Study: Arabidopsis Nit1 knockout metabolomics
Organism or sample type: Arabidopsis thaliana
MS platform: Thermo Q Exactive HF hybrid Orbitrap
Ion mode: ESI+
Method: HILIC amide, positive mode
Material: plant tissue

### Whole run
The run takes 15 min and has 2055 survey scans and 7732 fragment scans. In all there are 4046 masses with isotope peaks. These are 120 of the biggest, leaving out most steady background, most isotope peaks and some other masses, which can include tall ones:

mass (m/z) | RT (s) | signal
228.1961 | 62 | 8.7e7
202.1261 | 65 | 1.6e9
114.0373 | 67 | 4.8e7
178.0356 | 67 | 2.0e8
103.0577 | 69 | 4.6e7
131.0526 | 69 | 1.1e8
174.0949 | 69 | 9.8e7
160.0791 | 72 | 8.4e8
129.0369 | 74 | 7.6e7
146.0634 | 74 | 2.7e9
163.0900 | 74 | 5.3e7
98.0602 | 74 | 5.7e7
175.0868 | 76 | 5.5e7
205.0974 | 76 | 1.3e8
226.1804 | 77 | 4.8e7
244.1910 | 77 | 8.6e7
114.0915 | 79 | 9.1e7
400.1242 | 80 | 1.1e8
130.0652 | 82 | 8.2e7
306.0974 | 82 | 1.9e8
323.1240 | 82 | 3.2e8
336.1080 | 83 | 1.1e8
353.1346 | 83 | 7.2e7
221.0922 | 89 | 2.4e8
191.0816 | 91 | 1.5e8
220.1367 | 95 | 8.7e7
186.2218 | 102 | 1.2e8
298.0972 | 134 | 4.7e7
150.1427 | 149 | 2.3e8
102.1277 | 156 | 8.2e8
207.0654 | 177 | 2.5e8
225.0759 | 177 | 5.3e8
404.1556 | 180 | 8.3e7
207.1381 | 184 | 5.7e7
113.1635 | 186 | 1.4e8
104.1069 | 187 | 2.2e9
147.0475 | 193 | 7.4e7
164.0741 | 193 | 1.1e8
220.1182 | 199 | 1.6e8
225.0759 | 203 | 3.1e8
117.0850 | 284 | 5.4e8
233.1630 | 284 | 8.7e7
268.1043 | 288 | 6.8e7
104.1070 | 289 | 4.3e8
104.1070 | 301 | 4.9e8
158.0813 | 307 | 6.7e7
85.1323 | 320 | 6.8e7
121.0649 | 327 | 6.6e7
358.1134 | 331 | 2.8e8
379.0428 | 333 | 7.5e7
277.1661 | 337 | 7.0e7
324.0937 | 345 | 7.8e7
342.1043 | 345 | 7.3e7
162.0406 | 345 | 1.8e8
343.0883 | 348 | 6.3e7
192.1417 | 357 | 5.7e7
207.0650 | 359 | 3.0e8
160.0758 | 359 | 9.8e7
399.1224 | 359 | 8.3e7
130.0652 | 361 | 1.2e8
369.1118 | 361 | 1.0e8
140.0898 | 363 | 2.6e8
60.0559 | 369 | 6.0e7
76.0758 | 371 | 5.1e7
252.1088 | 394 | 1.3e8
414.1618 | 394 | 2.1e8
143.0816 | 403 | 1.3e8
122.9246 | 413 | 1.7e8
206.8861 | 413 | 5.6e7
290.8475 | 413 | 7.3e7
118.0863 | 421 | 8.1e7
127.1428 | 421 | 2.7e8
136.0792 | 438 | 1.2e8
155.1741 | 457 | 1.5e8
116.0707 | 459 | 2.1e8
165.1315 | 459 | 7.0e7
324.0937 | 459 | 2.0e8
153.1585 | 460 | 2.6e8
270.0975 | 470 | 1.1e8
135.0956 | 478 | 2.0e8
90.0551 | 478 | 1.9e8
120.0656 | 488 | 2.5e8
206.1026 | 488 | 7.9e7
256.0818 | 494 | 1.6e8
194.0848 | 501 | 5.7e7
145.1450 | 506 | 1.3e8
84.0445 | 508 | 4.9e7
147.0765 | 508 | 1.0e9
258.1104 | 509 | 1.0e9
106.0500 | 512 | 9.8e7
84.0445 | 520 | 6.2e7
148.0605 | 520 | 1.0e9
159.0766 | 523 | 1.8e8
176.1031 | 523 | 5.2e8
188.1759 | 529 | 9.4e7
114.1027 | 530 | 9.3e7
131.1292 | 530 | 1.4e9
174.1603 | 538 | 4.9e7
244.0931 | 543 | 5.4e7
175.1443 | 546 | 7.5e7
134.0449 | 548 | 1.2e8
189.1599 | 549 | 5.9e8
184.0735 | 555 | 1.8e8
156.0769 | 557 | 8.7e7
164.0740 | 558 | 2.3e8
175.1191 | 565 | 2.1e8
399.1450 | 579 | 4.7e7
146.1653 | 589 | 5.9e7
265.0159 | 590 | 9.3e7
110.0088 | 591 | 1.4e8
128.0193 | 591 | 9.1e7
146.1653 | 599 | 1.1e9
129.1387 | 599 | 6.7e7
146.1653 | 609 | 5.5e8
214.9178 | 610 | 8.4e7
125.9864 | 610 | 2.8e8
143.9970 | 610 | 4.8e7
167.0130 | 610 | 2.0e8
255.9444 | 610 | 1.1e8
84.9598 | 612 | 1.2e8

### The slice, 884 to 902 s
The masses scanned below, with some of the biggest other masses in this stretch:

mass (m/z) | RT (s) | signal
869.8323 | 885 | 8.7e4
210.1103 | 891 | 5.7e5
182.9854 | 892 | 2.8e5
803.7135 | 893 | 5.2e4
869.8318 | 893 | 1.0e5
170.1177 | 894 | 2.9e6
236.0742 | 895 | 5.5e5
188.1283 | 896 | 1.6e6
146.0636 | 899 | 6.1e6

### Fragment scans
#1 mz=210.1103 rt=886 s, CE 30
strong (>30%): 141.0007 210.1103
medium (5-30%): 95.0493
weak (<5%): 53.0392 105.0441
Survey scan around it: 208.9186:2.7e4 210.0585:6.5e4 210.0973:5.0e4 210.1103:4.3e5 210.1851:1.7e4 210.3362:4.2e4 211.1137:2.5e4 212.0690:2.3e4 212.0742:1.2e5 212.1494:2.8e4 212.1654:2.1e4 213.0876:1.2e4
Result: The ion is C9H17NNaO3+. Another ion of the same compound would help confirm this.

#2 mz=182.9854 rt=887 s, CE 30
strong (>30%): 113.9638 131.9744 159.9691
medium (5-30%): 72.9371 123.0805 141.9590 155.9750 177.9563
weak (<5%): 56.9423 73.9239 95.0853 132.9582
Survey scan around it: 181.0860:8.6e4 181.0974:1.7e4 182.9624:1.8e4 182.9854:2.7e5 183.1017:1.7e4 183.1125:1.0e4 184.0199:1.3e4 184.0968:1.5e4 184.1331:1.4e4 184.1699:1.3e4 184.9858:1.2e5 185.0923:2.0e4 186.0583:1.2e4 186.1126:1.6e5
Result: Likely inorganic or metal-containing ion. (p = 0.80)

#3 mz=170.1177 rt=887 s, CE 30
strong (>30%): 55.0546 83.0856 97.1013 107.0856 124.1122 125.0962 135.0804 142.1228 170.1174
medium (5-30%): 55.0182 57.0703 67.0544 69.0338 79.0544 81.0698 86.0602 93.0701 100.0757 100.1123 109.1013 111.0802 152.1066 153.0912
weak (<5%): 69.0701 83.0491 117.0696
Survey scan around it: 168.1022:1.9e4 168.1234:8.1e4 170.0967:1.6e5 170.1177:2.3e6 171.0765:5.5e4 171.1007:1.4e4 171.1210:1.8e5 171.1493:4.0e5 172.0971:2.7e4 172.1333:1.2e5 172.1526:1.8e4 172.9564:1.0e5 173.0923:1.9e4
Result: The ion is C9H16NO2+. (p = 1.00).
Fragment ions: m/z 170.1174 C9H16NO2+ (precursor) | m/z 153.0912 C9H13O2+ loss of NH3 | m/z 152.1066 C9H14NO+ loss of H2O | m/z 142.1228 C8H16NO+ loss of CO | m/z 135.0804 C9H11O+ loss of H2O + NH3 | m/z 125.0962 C8H13O+ loss of CH3NO | m/z 124.1122 C8H14N+ loss of CH2O2 | m/z 117.0696 C9H9+ loss of 2 H2O + NH3 | m/z 111.0802 C7H11O+ loss of C2H5NO | m/z 109.1013 C8H13+ loss of CH3NO2 | m/z 107.0856 C8H11+ loss of CH5NO2 | m/z 100.1123 C6H14N+ loss of C3H2O2 | m/z 100.0757 C5H10NO+ loss of C4H6O | m/z 97.1013 C7H13+ loss of C2H3NO2 | m/z 93.0701 C7H9+ loss of C2H7NO2 | m/z 86.0602 C4H8NO+ loss of C5H8O | m/z 83.0856 C6H11+ loss of C3H5NO2 | m/z 81.0698 C6H9+ loss of C3H7NO2 | m/z 79.0544 C6H7+ loss of C3H9NO2 | m/z 69.0701 C5H9+ | m/z 69.0338 C4H5O+ | m/z 67.0544 C5H7+ | m/z 57.0703 C4H9+ | m/z 55.0546 C4H7+ | m/z 55.0182 C3H3O+

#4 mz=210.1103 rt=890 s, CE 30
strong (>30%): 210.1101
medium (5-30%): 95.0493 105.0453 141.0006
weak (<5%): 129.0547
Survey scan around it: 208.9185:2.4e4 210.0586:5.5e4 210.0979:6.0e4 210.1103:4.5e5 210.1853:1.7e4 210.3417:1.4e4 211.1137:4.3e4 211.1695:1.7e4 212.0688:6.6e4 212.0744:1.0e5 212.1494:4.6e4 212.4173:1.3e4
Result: The ion is C9H17NNaO3+. Another ion of the same compound would help confirm this.

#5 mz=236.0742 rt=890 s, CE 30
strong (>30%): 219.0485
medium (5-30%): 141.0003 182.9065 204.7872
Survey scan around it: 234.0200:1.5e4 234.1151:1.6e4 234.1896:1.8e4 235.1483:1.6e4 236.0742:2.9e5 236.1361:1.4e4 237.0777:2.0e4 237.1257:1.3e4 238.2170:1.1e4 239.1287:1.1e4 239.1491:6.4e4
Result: Ion formula probably C12H14NO2S+. (p = 0.76).
Fragment ions: m/z 219.0485 C12H11O2S+ loss of NH3 | m/z 141.0003 C6H5O2S+ loss of C6H9N

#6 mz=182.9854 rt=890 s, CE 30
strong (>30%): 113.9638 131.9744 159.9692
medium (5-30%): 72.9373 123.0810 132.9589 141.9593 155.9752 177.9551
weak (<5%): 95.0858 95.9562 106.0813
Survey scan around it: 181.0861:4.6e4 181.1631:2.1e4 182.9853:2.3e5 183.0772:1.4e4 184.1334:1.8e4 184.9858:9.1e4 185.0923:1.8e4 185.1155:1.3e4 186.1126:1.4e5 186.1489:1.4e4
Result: Likely inorganic or metal-containing ion. (p = 0.80)

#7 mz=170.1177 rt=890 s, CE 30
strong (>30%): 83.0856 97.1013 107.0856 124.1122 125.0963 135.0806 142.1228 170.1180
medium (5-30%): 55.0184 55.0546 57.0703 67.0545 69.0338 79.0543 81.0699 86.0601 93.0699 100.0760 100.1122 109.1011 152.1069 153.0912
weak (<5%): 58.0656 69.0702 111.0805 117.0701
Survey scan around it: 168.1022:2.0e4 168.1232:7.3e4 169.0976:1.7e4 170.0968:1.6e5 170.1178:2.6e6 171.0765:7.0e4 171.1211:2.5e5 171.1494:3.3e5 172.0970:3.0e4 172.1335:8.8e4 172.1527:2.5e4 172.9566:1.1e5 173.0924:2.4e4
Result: The ion is C9H16NO2+. (p = 1.00).
Fragment ions: m/z 170.1180 C9H16NO2+ (precursor) | m/z 153.0912 C9H13O2+ loss of NH3 | m/z 152.1069 C9H14NO+ loss of H2O | m/z 142.1228 C8H16NO+ loss of CO | m/z 135.0806 C9H11O+ loss of H2O + NH3 | m/z 125.0963 C8H13O+ loss of CH3NO | m/z 124.1122 C8H14N+ loss of CH2O2 | m/z 111.0805 C7H11O+ loss of C2H5NO | m/z 109.1011 C8H13+ loss of CH3NO2 | m/z 107.0856 C8H11+ loss of CH5NO2 | m/z 100.1122 C6H14N+ loss of C3H2O2 | m/z 100.0760 C5H10NO+ loss of C4H6O | m/z 97.1013 C7H13+ loss of C2H3NO2 | m/z 93.0699 C7H9+ loss of C2H7NO2 | m/z 86.0601 C4H8NO+ loss of C5H8O | m/z 83.0856 C6H11+ loss of C3H5NO2 | m/z 81.0699 C6H9+ loss of C3H7NO2 | m/z 79.0543 C6H7+ loss of C3H9NO2 | m/z 69.0702 C5H9+ | m/z 69.0338 C4H5O+ | m/z 67.0545 C5H7+ | m/z 57.0703 C4H9+ | m/z 55.0546 C4H7+ | m/z 55.0184 C3H3O+

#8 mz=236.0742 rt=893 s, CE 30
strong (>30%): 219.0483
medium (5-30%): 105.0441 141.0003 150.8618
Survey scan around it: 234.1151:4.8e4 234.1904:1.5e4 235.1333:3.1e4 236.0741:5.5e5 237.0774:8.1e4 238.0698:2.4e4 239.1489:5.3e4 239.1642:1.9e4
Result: [M+NH4]+ of C12H10O2S: Diphenylsulfone, O=S(=O)(c1ccccc1)c1ccccc1, or an isomer much like it. (p = 0.95).
Fragment ions: m/z 219.0483 C12H11O2S+ loss of NH3 | m/z 141.0003 C6H5O2S+ loss of C6H9N
Candidates for C12H10O2S [M+NH4]+, with the chance of each: Diphenylsulfone, O=S(=O)(c1ccccc1)c1ccccc1 (48%) | other (52%)

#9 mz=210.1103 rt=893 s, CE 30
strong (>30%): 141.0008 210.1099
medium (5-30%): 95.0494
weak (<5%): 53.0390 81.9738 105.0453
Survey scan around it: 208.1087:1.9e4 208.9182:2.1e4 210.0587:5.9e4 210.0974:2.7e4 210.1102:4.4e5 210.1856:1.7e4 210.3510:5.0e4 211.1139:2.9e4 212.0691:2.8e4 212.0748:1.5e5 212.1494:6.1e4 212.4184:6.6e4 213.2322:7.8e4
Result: The ion is C9H17NNaO3+. Another ion of the same compound would help confirm this.

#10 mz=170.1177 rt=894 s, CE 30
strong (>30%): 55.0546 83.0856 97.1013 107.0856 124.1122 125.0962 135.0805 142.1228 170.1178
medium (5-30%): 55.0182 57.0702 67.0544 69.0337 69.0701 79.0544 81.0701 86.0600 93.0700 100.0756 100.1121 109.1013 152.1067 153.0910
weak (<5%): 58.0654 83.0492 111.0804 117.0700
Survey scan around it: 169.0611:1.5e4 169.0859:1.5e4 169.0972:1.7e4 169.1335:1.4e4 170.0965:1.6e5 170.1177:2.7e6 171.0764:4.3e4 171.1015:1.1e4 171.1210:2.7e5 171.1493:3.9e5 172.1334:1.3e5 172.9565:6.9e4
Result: The ion is C9H16NO2+. (p = 1.00).
Fragment ions: m/z 170.1178 C9H16NO2+ (precursor) | m/z 153.0910 C9H13O2+ loss of NH3 | m/z 152.1067 C9H14NO+ loss of H2O | m/z 142.1228 C8H16NO+ loss of CO | m/z 135.0805 C9H11O+ loss of H2O + NH3 | m/z 125.0962 C8H13O+ loss of CH3NO | m/z 124.1122 C8H14N+ loss of CH2O2 | m/z 111.0804 C7H11O+ loss of C2H5NO | m/z 109.1013 C8H13+ loss of CH3NO2 | m/z 107.0856 C8H11+ loss of CH5NO2 | m/z 100.1121 C6H14N+ loss of C3H2O2 | m/z 100.0756 C5H10NO+ loss of C4H6O | m/z 97.1013 C7H13+ loss of C2H3NO2 | m/z 93.0700 C7H9+ loss of C2H7NO2 | m/z 86.0600 C4H8NO+ loss of C5H8O | m/z 83.0856 C6H11+ loss of C3H5NO2 | m/z 81.0701 C6H9+ loss of C3H7NO2 | m/z 79.0544 C6H7+ loss of C3H9NO2 | m/z 69.0701 C5H9+ | m/z 69.0337 C4H5O+ | m/z 67.0544 C5H7+ | m/z 57.0702 C4H9+ | m/z 55.0546 C4H7+ | m/z 55.0182 C3H3O+

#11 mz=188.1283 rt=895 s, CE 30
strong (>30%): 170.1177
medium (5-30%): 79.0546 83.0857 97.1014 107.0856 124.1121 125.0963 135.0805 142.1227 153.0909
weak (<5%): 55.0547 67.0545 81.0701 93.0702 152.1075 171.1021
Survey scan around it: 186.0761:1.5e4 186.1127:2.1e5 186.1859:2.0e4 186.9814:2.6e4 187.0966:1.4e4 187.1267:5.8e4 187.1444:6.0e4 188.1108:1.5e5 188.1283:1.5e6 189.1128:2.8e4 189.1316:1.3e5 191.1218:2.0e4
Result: C9H18NO3+; most likely C9H17NO3 as [M+H]+. No structure assigned. (p = 0.98). Class: Fatty Acyls.
Fragment ions: m/z 170.1177 C9H16NO2+ loss of H2O | m/z 153.0909 C9H13O2+ loss of H2O + NH3 | m/z 152.1075 C9H14NO+ loss of 2 H2O | m/z 142.1227 C8H16NO+ loss of CH2O2 | m/z 135.0805 C9H11O+ loss of 2 H2O + NH3 | m/z 125.0963 C8H13O+ loss of CH5NO2 | m/z 124.1121 C8H14N+ loss of CH2O2 + H2O | m/z 107.0856 C8H11+ | m/z 97.1014 C7H13+ loss of C2H5NO3 | m/z 93.0702 C7H9+ | m/z 83.0857 C6H11+ | m/z 79.0546 C6H7+ | m/z 67.0545 C5H7+
Candidates for C9H17NO3 [M+H]+, with the chance of each: 9-amino-9-oxononanoic acid, NC(=O)CCCCCCCC(=O)O (33%) | 8-amino-7-oxononanoic acid, CC(N)C(=O)CCCCCC(=O)O (7%) | 8-amino-2-methyl-8-oxooctanoic acid, CC(CCCCCC(N)=O)C(=O)O (5%) | other (55%)

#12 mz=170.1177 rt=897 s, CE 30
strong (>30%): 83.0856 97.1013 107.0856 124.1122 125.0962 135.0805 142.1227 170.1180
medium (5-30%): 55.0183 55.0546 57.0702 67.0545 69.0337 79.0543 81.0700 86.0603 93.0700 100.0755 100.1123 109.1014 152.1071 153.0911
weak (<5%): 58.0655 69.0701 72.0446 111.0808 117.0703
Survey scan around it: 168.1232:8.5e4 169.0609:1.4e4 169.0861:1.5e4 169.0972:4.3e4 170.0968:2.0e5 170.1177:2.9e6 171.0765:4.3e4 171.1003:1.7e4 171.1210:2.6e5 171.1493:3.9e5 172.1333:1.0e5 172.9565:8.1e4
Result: The ion is C9H16NO2+. (p = 1.00).
Fragment ions: m/z 170.1180 C9H16NO2+ (precursor) | m/z 153.0911 C9H13O2+ loss of NH3 | m/z 152.1071 C9H14NO+ loss of H2O | m/z 142.1227 C8H16NO+ loss of CO | m/z 135.0805 C9H11O+ loss of H2O + NH3 | m/z 125.0962 C8H13O+ loss of CH3NO | m/z 124.1122 C8H14N+ loss of CH2O2 | m/z 111.0808 C7H11O+ loss of C2H5NO | m/z 109.1014 C8H13+ loss of CH3NO2 | m/z 107.0856 C8H11+ loss of CH5NO2 | m/z 100.1123 C6H14N+ loss of C3H2O2 | m/z 100.0755 C5H10NO+ loss of C4H6O | m/z 97.1013 C7H13+ loss of C2H3NO2 | m/z 93.0700 C7H9+ loss of C2H7NO2 | m/z 86.0603 C4H8NO+ loss of C5H8O | m/z 83.0856 C6H11+ loss of C3H5NO2 | m/z 81.0700 C6H9+ loss of C3H7NO2 | m/z 79.0543 C6H7+ loss of C3H9NO2 | m/z 69.0701 C5H9+ | m/z 69.0337 C4H5O+ | m/z 67.0545 C5H7+ | m/z 57.0702 C4H9+ | m/z 55.0546 C4H7+ | m/z 55.0183 C3H3O+

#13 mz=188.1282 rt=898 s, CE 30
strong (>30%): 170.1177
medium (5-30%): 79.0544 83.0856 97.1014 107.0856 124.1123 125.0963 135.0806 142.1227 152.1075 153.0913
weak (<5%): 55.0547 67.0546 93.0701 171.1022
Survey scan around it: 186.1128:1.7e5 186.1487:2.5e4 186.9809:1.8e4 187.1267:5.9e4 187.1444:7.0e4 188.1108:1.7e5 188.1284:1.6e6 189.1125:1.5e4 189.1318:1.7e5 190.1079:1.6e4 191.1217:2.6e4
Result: C9H18NO3+; most likely C9H17NO3 as [M+H]+. No structure assigned. (p = 0.98).
Fragment ions: m/z 171.1022 C9H15O3+ loss of NH3 | m/z 170.1177 C9H16NO2+ loss of H2O | m/z 153.0913 C9H13O2+ loss of H2O + NH3 | m/z 152.1075 C9H14NO+ loss of 2 H2O | m/z 142.1227 C8H16NO+ loss of CH2O2 | m/z 135.0806 C9H11O+ loss of 2 H2O + NH3 | m/z 125.0963 C8H13O+ loss of CH5NO2 | m/z 124.1123 C8H14N+ loss of CH2O2 + H2O | m/z 107.0856 C8H11+ | m/z 97.1014 C7H13+ loss of C2H5NO3 | m/z 83.0856 C6H11+ | m/z 79.0544 C6H7+
Candidates for C9H17NO3 [M+H]+, with the chance of each: 9-amino-9-oxononanoic acid, NC(=O)CCCCCCCC(=O)O (33%) | 8-amino-7-oxononanoic acid, CC(N)C(=O)CCCCCC(=O)O (7%) | 8-amino-2-methyl-8-oxooctanoic acid, CC(CCCCCC(N)=O)C(=O)O (5%) | other (55%)

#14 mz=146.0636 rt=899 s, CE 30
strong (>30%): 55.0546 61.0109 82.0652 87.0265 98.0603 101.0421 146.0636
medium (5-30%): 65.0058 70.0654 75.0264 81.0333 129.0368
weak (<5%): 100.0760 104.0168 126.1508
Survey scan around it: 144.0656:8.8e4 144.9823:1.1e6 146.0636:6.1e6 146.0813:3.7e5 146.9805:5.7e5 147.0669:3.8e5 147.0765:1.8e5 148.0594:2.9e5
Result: The ion is C6H12NOS+. (p = 1.00).
Fragment ions: m/z 146.0636 C6H12NOS+ (precursor) | m/z 129.0368 C6H9OS+ loss of NH3 | m/z 104.0168 C3H6NOS+ loss of C3H6 | m/z 101.0421 C5H9S+ loss of CH3NO | m/z 100.0760 C5H10NO+ loss of CH2S | m/z 98.0603 C5H8NO+ loss of CH4S | m/z 87.0265 C4H7S+ loss of C2H5NO | m/z 82.0652 C5H8N+ loss of CH4OS | m/z 81.0333 C5H5O+ | m/z 75.0264 C3H7S+ loss of C3H5NO | m/z 70.0654 C4H8N+ loss of C2H4OS | m/z 65.0058 CH5OS+ loss of C5H7N | m/z 61.0109 C2H5S+ loss of C4H7NO | m/z 55.0546 C4H7+ loss of C2H5NOS

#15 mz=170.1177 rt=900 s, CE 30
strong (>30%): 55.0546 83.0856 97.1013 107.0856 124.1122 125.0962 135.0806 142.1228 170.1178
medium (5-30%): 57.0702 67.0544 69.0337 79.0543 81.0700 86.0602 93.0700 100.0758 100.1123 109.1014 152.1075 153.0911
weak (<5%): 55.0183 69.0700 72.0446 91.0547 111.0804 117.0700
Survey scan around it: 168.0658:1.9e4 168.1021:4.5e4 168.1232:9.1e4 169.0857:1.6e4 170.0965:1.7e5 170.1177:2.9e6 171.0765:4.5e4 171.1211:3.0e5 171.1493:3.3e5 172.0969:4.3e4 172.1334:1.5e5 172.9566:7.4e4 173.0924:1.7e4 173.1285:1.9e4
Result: The ion is C9H16NO2+. (p = 1.00).
Fragment ions: m/z 170.1178 C9H16NO2+ (precursor) | m/z 153.0911 C9H13O2+ loss of NH3 | m/z 152.1075 C9H14NO+ loss of H2O | m/z 142.1228 C8H16NO+ loss of CO | m/z 135.0806 C9H11O+ loss of H2O + NH3 | m/z 125.0962 C8H13O+ loss of CH3NO | m/z 124.1122 C8H14N+ loss of CH2O2 | m/z 117.0700 C9H9+ loss of 2 H2O + NH3 | m/z 109.1014 C8H13+ loss of CH3NO2 | m/z 107.0856 C8H11+ loss of CH5NO2 | m/z 100.1123 C6H14N+ loss of C3H2O2 | m/z 100.0758 C5H10NO+ loss of C4H6O | m/z 97.1013 C7H13+ loss of C2H3NO2 | m/z 93.0700 C7H9+ loss of C2H7NO2 | m/z 86.0602 C4H8NO+ loss of C5H8O | m/z 83.0856 C6H11+ loss of C3H5NO2 | m/z 81.0700 C6H9+ loss of C3H7NO2 | m/z 79.0543 C6H7+ loss of C3H9NO2 | m/z 69.0700 C5H9+ | m/z 69.0337 C4H5O+ | m/z 67.0544 C5H7+ | m/z 57.0702 C4H9+ | m/z 55.0546 C4H7+ | m/z 55.0183 C3H3O+

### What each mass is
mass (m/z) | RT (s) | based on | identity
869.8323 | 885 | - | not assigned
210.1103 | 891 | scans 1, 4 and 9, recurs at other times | probably C9H17NNaO3+ (perhaps background, or a peak's tail)
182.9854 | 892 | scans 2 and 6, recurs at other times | probably an inorganic or metal-containing ion (perhaps background, or a peak's tail)
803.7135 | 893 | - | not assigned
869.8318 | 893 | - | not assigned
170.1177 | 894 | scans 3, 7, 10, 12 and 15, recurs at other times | C9H16NO2+ (perhaps background, or a peak's tail)
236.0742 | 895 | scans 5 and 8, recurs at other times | Diphenylsulfone or an isomer, C12H10O2S [M+NH4]+, usually a lab contaminant (perhaps background, or a peak's tail)
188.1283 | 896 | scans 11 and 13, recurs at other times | probably C9H17NO3 [M+H]+ (perhaps background, or a peak's tail)
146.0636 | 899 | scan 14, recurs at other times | C6H12NOS+ (perhaps background, or a peak's tail)